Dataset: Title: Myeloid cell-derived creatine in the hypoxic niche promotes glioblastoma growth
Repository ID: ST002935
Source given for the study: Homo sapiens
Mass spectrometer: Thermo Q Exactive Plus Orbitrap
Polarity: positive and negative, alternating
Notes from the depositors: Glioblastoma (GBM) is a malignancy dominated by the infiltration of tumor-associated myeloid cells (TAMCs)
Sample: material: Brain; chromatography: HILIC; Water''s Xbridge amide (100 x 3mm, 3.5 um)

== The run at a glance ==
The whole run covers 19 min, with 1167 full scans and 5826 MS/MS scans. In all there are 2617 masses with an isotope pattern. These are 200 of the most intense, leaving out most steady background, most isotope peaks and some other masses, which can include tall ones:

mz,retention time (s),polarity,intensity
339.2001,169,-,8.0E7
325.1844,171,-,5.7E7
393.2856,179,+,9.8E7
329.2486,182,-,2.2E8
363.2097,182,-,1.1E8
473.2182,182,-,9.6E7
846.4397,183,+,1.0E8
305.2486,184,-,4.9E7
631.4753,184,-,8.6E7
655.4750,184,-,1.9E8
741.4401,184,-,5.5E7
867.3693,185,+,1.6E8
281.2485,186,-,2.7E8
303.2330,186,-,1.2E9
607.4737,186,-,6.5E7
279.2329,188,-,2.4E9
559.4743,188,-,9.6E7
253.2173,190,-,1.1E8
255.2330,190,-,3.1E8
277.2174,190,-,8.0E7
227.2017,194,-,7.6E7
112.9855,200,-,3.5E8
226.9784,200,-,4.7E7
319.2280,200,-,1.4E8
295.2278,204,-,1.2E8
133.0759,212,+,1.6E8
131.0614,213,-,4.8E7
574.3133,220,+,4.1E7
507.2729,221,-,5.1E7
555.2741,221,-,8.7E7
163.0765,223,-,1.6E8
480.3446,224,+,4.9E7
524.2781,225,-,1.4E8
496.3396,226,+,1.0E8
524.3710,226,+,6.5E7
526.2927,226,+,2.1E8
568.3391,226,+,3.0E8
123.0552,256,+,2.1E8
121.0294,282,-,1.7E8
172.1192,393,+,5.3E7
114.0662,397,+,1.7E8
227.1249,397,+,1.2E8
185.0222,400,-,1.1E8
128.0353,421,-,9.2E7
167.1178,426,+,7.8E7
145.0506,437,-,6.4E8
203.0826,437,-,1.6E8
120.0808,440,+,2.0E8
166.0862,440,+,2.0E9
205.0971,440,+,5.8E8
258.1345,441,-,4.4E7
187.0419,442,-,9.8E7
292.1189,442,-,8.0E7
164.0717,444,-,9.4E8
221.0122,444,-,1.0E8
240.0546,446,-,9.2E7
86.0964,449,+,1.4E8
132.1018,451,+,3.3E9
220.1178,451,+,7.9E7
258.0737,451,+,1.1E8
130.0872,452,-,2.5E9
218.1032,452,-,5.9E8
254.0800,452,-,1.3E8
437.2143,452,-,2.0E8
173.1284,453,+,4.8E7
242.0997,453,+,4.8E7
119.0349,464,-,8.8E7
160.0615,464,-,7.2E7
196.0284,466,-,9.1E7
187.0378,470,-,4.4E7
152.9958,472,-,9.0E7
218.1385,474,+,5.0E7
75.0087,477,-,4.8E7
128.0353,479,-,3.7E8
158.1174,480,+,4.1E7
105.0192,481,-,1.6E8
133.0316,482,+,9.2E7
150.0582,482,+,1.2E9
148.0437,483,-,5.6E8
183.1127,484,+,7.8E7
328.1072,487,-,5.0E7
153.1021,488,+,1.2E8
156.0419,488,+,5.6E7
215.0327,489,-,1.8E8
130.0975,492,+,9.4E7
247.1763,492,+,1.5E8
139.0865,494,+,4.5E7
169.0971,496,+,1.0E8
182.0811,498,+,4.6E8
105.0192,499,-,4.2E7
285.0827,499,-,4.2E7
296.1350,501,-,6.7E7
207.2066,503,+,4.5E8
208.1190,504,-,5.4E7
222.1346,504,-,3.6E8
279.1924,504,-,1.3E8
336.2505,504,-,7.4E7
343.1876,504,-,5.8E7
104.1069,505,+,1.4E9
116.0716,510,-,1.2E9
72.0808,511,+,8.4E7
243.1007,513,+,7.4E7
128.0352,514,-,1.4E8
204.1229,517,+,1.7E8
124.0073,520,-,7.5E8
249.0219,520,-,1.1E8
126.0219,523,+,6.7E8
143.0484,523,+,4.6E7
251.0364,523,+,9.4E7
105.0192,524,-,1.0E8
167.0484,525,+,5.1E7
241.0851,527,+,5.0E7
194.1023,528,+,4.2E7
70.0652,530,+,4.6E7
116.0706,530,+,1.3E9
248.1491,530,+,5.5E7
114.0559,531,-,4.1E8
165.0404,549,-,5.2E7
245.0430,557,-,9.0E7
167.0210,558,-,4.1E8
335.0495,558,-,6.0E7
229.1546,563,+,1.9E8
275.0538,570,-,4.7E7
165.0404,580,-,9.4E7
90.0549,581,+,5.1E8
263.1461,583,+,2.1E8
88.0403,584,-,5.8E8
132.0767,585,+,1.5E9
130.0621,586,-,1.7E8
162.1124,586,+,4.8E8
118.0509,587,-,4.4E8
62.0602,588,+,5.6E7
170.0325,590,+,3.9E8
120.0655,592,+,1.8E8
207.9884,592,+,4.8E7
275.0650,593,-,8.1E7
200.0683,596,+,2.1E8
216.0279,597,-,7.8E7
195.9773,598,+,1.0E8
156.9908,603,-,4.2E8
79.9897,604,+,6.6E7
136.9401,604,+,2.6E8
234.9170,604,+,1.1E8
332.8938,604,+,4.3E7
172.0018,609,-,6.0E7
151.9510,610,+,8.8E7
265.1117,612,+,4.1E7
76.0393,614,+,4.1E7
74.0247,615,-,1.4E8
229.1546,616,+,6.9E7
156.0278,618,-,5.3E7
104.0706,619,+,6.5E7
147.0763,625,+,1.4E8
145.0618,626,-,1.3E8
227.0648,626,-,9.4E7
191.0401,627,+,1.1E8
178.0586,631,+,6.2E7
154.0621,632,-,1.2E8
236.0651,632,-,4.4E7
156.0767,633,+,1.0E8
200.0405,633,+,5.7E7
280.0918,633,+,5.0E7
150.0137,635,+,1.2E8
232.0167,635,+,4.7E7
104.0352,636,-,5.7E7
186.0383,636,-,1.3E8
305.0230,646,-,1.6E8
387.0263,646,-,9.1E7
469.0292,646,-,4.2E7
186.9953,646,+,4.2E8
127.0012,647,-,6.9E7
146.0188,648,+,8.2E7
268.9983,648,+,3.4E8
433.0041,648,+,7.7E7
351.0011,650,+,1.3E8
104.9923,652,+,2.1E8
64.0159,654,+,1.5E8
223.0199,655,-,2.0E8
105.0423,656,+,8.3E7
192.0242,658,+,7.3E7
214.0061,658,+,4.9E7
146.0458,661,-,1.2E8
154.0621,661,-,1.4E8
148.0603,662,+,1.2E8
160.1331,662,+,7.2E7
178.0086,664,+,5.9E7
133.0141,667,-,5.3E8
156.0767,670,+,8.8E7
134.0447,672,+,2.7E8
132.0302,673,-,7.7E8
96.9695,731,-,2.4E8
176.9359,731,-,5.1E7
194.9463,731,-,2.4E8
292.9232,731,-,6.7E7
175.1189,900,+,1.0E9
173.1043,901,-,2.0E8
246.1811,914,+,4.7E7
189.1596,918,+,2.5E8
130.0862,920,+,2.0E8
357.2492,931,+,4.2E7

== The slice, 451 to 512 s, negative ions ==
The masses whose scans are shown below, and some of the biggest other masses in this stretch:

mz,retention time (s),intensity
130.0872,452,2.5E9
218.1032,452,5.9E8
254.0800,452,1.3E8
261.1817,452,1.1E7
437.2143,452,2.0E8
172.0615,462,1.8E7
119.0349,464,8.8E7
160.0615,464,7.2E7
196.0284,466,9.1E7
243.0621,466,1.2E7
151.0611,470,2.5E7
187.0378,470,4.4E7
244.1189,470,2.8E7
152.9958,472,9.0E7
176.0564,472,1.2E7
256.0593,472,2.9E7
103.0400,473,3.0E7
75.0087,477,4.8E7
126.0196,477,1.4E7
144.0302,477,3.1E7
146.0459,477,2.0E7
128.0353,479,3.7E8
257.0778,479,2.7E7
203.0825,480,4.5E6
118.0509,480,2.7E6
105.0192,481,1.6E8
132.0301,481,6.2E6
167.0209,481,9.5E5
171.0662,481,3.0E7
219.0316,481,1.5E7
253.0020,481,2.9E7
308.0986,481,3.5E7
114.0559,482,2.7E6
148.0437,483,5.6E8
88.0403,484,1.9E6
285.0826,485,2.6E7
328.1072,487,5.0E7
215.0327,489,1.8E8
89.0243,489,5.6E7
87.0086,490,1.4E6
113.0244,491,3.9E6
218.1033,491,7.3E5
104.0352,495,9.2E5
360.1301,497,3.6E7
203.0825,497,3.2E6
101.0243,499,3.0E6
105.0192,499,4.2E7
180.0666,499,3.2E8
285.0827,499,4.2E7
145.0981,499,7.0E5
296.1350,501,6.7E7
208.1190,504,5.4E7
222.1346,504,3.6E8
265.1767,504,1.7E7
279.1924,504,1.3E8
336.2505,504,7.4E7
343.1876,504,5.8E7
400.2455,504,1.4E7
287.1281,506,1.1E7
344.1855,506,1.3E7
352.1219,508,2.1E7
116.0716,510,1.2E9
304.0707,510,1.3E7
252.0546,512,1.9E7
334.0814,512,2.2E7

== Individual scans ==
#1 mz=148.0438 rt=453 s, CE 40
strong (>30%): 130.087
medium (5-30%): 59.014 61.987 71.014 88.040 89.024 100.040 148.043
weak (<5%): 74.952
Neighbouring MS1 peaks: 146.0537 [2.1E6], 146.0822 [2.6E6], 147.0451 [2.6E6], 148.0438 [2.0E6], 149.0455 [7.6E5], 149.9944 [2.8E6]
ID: Precursor loses CH4S to 100.040. Low-mass fragments fit 100.040 C4H6NO2-, 88.040 C3H6NO2-, 71.014 C3H3O2-, 59.014 C2H3O2-.

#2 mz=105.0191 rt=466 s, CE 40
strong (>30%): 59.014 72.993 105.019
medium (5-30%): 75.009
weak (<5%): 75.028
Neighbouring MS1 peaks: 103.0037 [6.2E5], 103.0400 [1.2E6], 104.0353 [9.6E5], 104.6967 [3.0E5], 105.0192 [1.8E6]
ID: The ion is C3H5O4-. Confidence 1.00.
Peaks: 105.019 C3H5O4- (precursor); 75.009 C2H3O3-; 72.993 C2HO3-; 59.014 C2H3O2-

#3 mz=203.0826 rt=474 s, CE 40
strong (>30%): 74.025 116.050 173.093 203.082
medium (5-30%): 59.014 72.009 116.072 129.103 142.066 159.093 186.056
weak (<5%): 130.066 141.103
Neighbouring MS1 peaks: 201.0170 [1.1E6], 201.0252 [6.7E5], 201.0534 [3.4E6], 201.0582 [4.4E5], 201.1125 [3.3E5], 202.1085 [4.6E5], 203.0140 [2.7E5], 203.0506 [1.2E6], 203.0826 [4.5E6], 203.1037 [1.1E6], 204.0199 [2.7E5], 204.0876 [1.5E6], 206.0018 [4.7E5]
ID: C11H12N2O2, seen as [M-H]-. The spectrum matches Tryptophan, NC(Cc1c[nH]c2ccccc12)C(=O)O (MSI level 2). (Indoles and derivatives).
Peaks: 203.082 C11H11N2O2- (precursor); 186.056 C11H8NO2-; 159.093 C10H11N2-; 142.066 C10H8N-; 130.066 C9H8N- (piece *Cc1c[nH]c2ccccc12); 116.050 C8H6N- (piece *c1c[nH]c2ccccc12); 74.025 C2H4NO2- glycinate; 72.009 C2H2NO2-

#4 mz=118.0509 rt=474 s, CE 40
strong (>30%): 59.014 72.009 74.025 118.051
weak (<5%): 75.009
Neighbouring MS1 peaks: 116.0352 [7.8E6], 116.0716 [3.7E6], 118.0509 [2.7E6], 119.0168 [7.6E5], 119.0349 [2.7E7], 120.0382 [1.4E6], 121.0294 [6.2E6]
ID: Likely formula C4H9NO3 ([M-H]-, ion C4H8NO3-). Confidence 0.95. Class: Carboxylic acids and derivatives.
Peaks: 118.051 C4H8NO3- (precursor); 74.025 C2H4NO2-; 72.009 C2H2NO2-; 59.014 C2H3O2-
Chance of each structure for C4H9NO3 [M-H]-: threonine, CC(O)C(N)C(=O)O, p=0.33; not listed, p=0.67

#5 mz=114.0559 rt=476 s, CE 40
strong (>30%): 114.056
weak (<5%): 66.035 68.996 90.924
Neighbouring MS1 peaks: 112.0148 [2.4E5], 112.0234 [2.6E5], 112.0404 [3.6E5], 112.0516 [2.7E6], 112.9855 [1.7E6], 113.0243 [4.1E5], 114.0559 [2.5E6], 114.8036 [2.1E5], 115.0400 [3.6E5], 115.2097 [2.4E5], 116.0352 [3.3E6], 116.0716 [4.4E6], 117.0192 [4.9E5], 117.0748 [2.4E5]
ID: Best ion formula, uncertain: C5H8NO2-.

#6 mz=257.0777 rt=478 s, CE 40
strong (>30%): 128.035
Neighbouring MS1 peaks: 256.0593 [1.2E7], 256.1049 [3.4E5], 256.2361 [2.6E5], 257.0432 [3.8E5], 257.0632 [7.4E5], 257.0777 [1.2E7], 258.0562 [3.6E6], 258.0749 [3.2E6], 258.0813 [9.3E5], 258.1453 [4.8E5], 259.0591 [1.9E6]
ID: The ion is C10H13N2O6-. Confidence 0.96. Class: Carboxylic acids and derivatives.
Peaks: 128.035 C5H6NO3-

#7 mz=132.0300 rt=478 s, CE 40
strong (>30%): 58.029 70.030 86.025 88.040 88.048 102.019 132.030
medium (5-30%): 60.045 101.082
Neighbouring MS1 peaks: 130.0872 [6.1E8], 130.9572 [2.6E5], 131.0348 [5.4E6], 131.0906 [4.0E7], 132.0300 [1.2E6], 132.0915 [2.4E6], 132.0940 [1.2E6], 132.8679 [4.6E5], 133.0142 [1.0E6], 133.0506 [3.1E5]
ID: The ion is C4H6NO4-. Confidence 0.91. Class: Carboxylic acids and derivatives.
Peaks: 132.030 C4H6NO4- (precursor); 102.019 C3H4NO3-; 88.040 C3H6NO2-; 86.025 C3H4NO2-; 70.030 C3H4NO-; 60.045 C2H6NO-; 58.029 C2H4NO-

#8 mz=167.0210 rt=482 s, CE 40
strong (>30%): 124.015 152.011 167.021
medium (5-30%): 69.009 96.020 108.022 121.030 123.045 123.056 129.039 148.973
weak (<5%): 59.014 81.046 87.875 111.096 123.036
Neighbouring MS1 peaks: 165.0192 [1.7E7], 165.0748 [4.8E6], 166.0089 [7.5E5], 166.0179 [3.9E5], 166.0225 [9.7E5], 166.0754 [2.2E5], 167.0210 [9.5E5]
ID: Best ion formula, uncertain: C5H3N4O3-. This spectrum alone may not be enough to confirm it. Confidence 0.78.
Peaks: 167.021 C5H3N4O3- (precursor); 124.015 C4H2N3O2-; 96.020 C3H2N3O-; 69.009 C2HN2O-
Chance of each structure for C5H4N4O3 [M-H]-: Uric acid, O=c1[nH]c(=O)c2[nH]c(O)nc2[nH]1, p=0.47; 2,4-dihydro-1H-pyrazolo[4,3-d]pyrimidine-3,5,7-trione, O=c1[nH]c(=O)c2[nH][nH]c(=O)c2[nH]1, p=0.07; 7-oxido-3,7-dihydropurin-7-ium-2,6-dione, O=c1[nH]c2c(c(=O)[nH]1)[NH+]([O-])C=N2, p=0.05; 7-hydroxy-3,9-dihydropurine-2,8-dione, O=c1ncc2c([nH]1)[nH]c(=O)n2O, p=0.03; not listed, p=0.38

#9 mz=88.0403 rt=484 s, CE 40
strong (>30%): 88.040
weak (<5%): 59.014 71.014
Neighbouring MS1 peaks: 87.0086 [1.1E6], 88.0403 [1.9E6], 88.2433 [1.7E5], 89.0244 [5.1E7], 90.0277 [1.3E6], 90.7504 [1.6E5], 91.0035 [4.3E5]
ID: [M-H]- of C3H7NO2, probably Alanine, CC(N)C(=O)O. Confidence 0.82. Class: Carboxylic acids and derivatives.
Peaks: 88.040 C3H6NO2- (precursor); 71.014 C3H3O2-; 59.014 C2H3O2- acetate or sugar cross-ring ion
Chance of each structure for C3H7NO2 [M-H]-: Alanine, CC(N)C(=O)O, p=0.82; beta-Alanine, NCCC(=O)O, p=0.06; not listed, p=0.12

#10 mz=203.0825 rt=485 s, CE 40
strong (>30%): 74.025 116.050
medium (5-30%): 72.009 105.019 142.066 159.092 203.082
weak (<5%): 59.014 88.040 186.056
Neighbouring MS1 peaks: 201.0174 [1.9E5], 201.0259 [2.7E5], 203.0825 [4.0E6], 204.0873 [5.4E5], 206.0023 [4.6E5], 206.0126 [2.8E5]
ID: Tryptophan, C11H12N2O2, [M-H]-, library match (level 2). SMILES [nH]1cc(CC(N)C(=O)O)c2ccccc12. Class: Organoheterocyclic compounds / Indoles and derivatives.
Peaks: 203.082 C11H11N2O2- (precursor); 186.056 C11H8NO2-; 159.092 C10H11N2-; 142.066 C10H8N-; 116.050 C8H6N- (piece *c1c[nH]c2ccccc12); 74.025 C2H4NO2- glycinate; 72.009 C2H2NO2-

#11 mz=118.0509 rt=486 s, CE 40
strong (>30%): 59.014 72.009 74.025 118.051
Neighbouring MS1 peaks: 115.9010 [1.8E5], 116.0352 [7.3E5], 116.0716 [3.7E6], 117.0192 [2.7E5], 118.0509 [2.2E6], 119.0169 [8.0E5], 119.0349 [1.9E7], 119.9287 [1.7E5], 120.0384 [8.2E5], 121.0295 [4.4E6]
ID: Likely formula C4H9NO3 ([M-H]-, ion C4H8NO3-). Confidence 0.92. Class: Carboxylic acids and derivatives.
Peaks: 118.051 C4H8NO3- (precursor); 74.025 C2H4NO2-; 72.009 C2H2NO2-; 59.014 C2H3O2-
Chance of each structure for C4H9NO3 [M-H]-: threonine, CC(O)C(N)C(=O)O, p=0.43; N-hydroxy-N-(2-hydroxyethyl)acetamide, CC(=O)N(O)CCO, p=0.09; .gamma.-Amino-.beta.-hydroxybutyric acid, NCC(O)CC(=O)O, p=0.08; N-ethoxy-N-hydroxyacetamide, CCON(O)C(C)=O, p=0.08; N-hydroxy-N-(1-hydroxyethyl)acetamide, CC(=O)N(O)C(C)O, p=0.05; not listed, p=0.27

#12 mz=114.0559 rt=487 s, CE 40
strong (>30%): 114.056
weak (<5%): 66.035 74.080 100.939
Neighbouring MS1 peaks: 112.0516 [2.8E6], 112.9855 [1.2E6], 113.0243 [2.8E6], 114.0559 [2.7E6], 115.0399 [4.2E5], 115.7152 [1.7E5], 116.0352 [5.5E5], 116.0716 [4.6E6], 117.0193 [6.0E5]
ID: Likely formula C5H9NO2 ([M-H]-, ion C5H8NO2-).

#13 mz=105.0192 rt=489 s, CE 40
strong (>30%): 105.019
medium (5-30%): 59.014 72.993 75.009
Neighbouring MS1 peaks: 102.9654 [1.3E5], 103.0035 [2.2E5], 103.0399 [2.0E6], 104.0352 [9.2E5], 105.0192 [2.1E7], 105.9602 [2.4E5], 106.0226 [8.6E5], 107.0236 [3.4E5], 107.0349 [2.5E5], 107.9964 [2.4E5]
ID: The ion is C3H5O4-. Confidence 1.00.
Peaks: 105.019 C3H5O4- (precursor); 75.009 C2H3O3-; 72.993 C2HO3-; 59.014 C2H3O2-

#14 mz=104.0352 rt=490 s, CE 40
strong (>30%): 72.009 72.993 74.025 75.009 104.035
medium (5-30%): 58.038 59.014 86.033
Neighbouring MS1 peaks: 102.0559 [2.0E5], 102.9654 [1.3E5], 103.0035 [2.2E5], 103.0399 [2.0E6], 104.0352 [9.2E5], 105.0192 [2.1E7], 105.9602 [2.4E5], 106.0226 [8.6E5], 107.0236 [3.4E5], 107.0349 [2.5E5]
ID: Tentatively SERINE, NC(CO)C(=O)O (C3H7NO3, [M-H]-). Confidence 0.62.
Peaks: 104.035 C3H6NO3- (precursor); 75.009 C2H3O3-; 74.025 C2H4NO2-; 72.993 C2HO3-; 72.009 C2H2NO2-; 59.014 C2H3O2-
Chance of each structure for C3H7NO3 [M-H]-: SERINE, NC(CO)C(=O)O, p=0.62; 2,3-dihydroxypropanamide, NC(=O)C(O)CO, p=0.08; not listed, p=0.30

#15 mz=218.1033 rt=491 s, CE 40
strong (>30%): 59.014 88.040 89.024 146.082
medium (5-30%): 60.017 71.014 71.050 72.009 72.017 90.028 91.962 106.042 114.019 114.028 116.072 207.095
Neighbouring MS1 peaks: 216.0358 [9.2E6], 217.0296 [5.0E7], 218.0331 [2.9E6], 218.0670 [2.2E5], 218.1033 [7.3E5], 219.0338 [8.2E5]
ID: Likely formula C9H17NO5 ([M-H]-, ion C9H16NO5-). Confidence 0.73.
Peaks: 146.082 C6H12NO3-; 116.072 C5H10NO2-; 114.019 C4H4NO3-; 106.042 C7H6O-•; 89.024 C3H5O3-; 88.040 C3H6NO2-; 72.009 C2H2NO2-; 71.050 C4H7O-; 71.014 C3H3O2-; 59.014 C2H3O2-
Chance of each structure for C9H17NO5 [M-H]-: pantothenic acid, CC(C)(CO)C(O)C(=O)NCCC(=O)O, p=0.15; not listed, p=0.85

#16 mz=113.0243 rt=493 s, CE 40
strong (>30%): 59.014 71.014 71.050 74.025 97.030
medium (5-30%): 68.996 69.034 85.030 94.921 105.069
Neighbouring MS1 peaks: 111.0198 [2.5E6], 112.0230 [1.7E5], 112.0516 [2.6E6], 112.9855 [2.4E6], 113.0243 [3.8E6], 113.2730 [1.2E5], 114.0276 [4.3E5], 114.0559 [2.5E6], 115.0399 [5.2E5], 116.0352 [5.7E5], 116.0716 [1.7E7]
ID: Likely formula C5H6O3 ([M-H]-, ion C5H5O3-).

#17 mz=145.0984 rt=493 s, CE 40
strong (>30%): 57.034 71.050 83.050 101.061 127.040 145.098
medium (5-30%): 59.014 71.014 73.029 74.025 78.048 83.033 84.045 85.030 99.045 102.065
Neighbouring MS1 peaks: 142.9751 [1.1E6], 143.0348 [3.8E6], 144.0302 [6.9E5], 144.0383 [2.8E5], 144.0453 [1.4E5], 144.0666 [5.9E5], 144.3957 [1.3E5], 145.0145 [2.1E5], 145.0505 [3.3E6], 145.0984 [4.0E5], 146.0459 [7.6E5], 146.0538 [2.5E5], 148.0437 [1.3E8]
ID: The ion is C6H13N2O2-. Confidence 0.99.
Peaks: 145.098 C6H13N2O2- (precursor); 101.061 C5H9O2-; 99.045 C5H7O2-; 85.030 C4H5O2-; 84.045 C4H6NO-; 83.050 C5H7O-; 74.025 C2H4NO2-; 73.029 C3H5O2-; 71.050 C4H7O-; 71.014 C3H3O2-; 59.014 C2H3O2-; 57.034 C3H5O-

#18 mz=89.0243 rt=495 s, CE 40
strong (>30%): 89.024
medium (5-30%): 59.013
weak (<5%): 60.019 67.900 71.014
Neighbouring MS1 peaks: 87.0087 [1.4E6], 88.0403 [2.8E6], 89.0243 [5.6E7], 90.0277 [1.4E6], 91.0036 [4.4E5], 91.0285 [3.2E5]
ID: Likely formula C3H6O3 ([M-H]-, ion C3H5O3-). Confidence 0.90.
Peaks: 89.024 C3H5O3- (precursor); 71.014 C3H3O2-; 59.013 C2H3O2-

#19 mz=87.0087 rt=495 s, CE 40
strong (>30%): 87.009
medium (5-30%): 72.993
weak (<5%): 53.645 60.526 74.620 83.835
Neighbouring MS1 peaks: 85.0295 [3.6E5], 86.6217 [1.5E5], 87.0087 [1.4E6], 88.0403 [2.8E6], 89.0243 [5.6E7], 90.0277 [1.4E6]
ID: The ion is C3H3O3-. A better scan would help confirm this.

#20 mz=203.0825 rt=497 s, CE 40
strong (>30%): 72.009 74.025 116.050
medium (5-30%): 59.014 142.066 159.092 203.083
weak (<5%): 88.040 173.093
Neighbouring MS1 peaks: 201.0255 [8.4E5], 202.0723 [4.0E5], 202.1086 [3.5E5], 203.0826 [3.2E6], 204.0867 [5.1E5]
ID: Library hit: Tryptophan; C11H12N2O2; [M-H]-; NC(Cc1c[nH]c2ccccc12)C(=O)O. Regioisomers cannot be ruled out by MS2. Belongs to Organoheterocyclic compounds > Indoles and derivatives.
Peaks: 203.083 C11H11N2O2- (precursor); 159.092 C10H11N2-; 142.066 C10H8N-; 116.050 C8H6N- (piece *c1c[nH]c2ccccc12); 74.025 C2H4NO2- glycinate; 72.009 C2H2NO2-

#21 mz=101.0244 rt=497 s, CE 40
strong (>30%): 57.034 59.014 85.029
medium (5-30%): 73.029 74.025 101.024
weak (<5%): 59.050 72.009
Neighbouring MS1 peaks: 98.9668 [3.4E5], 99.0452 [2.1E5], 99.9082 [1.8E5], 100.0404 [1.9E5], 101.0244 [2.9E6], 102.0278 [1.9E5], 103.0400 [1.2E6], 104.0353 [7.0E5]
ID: The ion is C4H5O3-. Confidence 1.00.
Peaks: 101.024 C4H5O3- (precursor); 73.029 C3H5O2-; 59.014 C2H3O2-; 57.034 C3H5O-

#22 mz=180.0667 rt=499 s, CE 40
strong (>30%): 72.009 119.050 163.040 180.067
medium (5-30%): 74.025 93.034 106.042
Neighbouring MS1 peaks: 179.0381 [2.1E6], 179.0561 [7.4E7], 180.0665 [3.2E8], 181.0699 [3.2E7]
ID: [M-H]-, C9H11NO3, NC(Cc1ccc(O)cc1)C(=O)O, Tyrosine [level 2].
Peaks: 180.067 C9H10NO3- (precursor); 163.040 C9H7O3-; 119.050 C8H7O-; 93.034 C6H5O- (piece *c1ccc(O)cc1); 74.025 C2H4NO2- glycinate; 72.009 C2H2NO2-

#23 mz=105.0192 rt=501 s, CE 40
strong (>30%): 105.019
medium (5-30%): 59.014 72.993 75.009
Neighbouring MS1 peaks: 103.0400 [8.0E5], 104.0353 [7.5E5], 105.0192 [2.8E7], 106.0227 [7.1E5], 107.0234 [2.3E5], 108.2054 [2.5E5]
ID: The ion is C3H5O4-. Confidence 1.00.
Peaks: 105.019 C3H5O4- (precursor); 75.009 C2H3O3-; 72.993 C2HO3-; 59.014 C2H3O2-

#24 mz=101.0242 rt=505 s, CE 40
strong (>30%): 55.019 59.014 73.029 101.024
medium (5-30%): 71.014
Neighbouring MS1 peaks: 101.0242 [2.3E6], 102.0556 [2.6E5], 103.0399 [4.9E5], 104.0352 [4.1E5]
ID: The ion is C4H5O3-. Confidence 0.99.
Peaks: 101.024 C4H5O3- (precursor); 73.029 C3H5O2-; 71.014 C3H3O2-; 59.014 C2H3O2-; 55.019 C3H3O-

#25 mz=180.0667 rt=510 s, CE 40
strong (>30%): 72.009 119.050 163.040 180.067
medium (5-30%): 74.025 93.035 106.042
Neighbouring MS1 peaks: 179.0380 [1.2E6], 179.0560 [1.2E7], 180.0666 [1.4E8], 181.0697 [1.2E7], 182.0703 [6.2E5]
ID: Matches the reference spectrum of Tyrosine. Formula C9H11NO3, ion [M-H]-, structure NC(Cc1ccc(O)cc1)C(=O)O. Stereochemistry is not determined. Belongs to Organic acids and derivatives / Carboxylic acids and derivatives.
Peaks: 180.067 C9H10NO3- (precursor); 163.040 C9H7O3-; 119.050 C8H7O-; 93.035 C6H5O- (piece *c1ccc(O)cc1); 74.025 C2H4NO2- glycinate; 72.009 C2H2NO2-

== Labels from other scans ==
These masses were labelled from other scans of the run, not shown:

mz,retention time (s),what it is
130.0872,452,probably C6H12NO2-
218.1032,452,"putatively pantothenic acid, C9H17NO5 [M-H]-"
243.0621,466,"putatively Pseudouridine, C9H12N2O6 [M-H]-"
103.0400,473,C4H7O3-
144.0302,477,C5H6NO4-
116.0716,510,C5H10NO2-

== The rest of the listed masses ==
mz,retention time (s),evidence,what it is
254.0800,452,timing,probably [M+Cl]- of the molecule that gives 218.1032 (putatively pantothenic acid)
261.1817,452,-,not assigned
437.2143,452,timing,probably [2M-H]- of the molecule that gives 218.1032 (putatively pantothenic acid)
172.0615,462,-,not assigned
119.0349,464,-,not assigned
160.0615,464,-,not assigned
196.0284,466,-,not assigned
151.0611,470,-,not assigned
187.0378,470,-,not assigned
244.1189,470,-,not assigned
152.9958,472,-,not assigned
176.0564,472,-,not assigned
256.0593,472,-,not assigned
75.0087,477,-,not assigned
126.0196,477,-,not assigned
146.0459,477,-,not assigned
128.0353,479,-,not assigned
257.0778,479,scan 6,C10H13N2O6-
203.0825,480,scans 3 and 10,"putatively Tryptophan, C11H12N2O2 [M-H]-"
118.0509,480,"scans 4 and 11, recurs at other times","probably C4H9NO3 [M-H]- (perhaps background, or a peak's tail)"
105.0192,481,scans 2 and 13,C3H5O4-
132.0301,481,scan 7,C4H6NO4-
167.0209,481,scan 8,tentatively C5H3N4O3-
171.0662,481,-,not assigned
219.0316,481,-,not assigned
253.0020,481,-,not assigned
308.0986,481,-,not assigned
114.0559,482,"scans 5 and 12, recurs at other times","probably C5H9NO2 [M-H]- (perhaps background, or a peak's tail)"
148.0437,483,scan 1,not assigned
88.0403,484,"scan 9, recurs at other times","likely Alanine, C3H7NO2 [M-H]- (perhaps background, or a peak's tail)"
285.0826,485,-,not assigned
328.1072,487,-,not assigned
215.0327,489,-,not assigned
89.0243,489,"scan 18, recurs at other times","probably C3H6O3 [M-H]- (perhaps background, or a peak's tail)"
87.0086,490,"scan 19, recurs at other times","probably C3H3O3- (perhaps background, or a peak's tail)"
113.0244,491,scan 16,probably C5H6O3 [M-H]-
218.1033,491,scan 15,probably C9H17NO5 [M-H]-
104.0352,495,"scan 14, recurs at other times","tentatively SERINE, C3H7NO3 [M-H]- (perhaps background, or a peak's tail)"
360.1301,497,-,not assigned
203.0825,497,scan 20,"putatively Tryptophan, C11H12N2O2 [M-H]-"
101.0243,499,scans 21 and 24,C4H5O3-
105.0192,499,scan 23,C3H5O4-
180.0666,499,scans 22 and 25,"putatively Tyrosine, C9H11NO3 [M-H]-"
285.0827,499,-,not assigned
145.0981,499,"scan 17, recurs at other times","C6H13N2O2- (perhaps background, or a peak's tail)"
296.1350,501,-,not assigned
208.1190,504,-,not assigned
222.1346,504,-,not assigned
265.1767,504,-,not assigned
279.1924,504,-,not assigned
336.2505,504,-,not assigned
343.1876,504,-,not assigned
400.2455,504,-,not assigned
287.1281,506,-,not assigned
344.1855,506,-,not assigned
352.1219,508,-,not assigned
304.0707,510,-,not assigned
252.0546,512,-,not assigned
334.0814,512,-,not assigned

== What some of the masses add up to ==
- At 452 s, 3 masses probably come from one molecule, putatively pantothenic acid (C9H17NO5): 218.1032 [M-H]-, 254.0800 [M+Cl]- and 437.2143 [2M-H]-.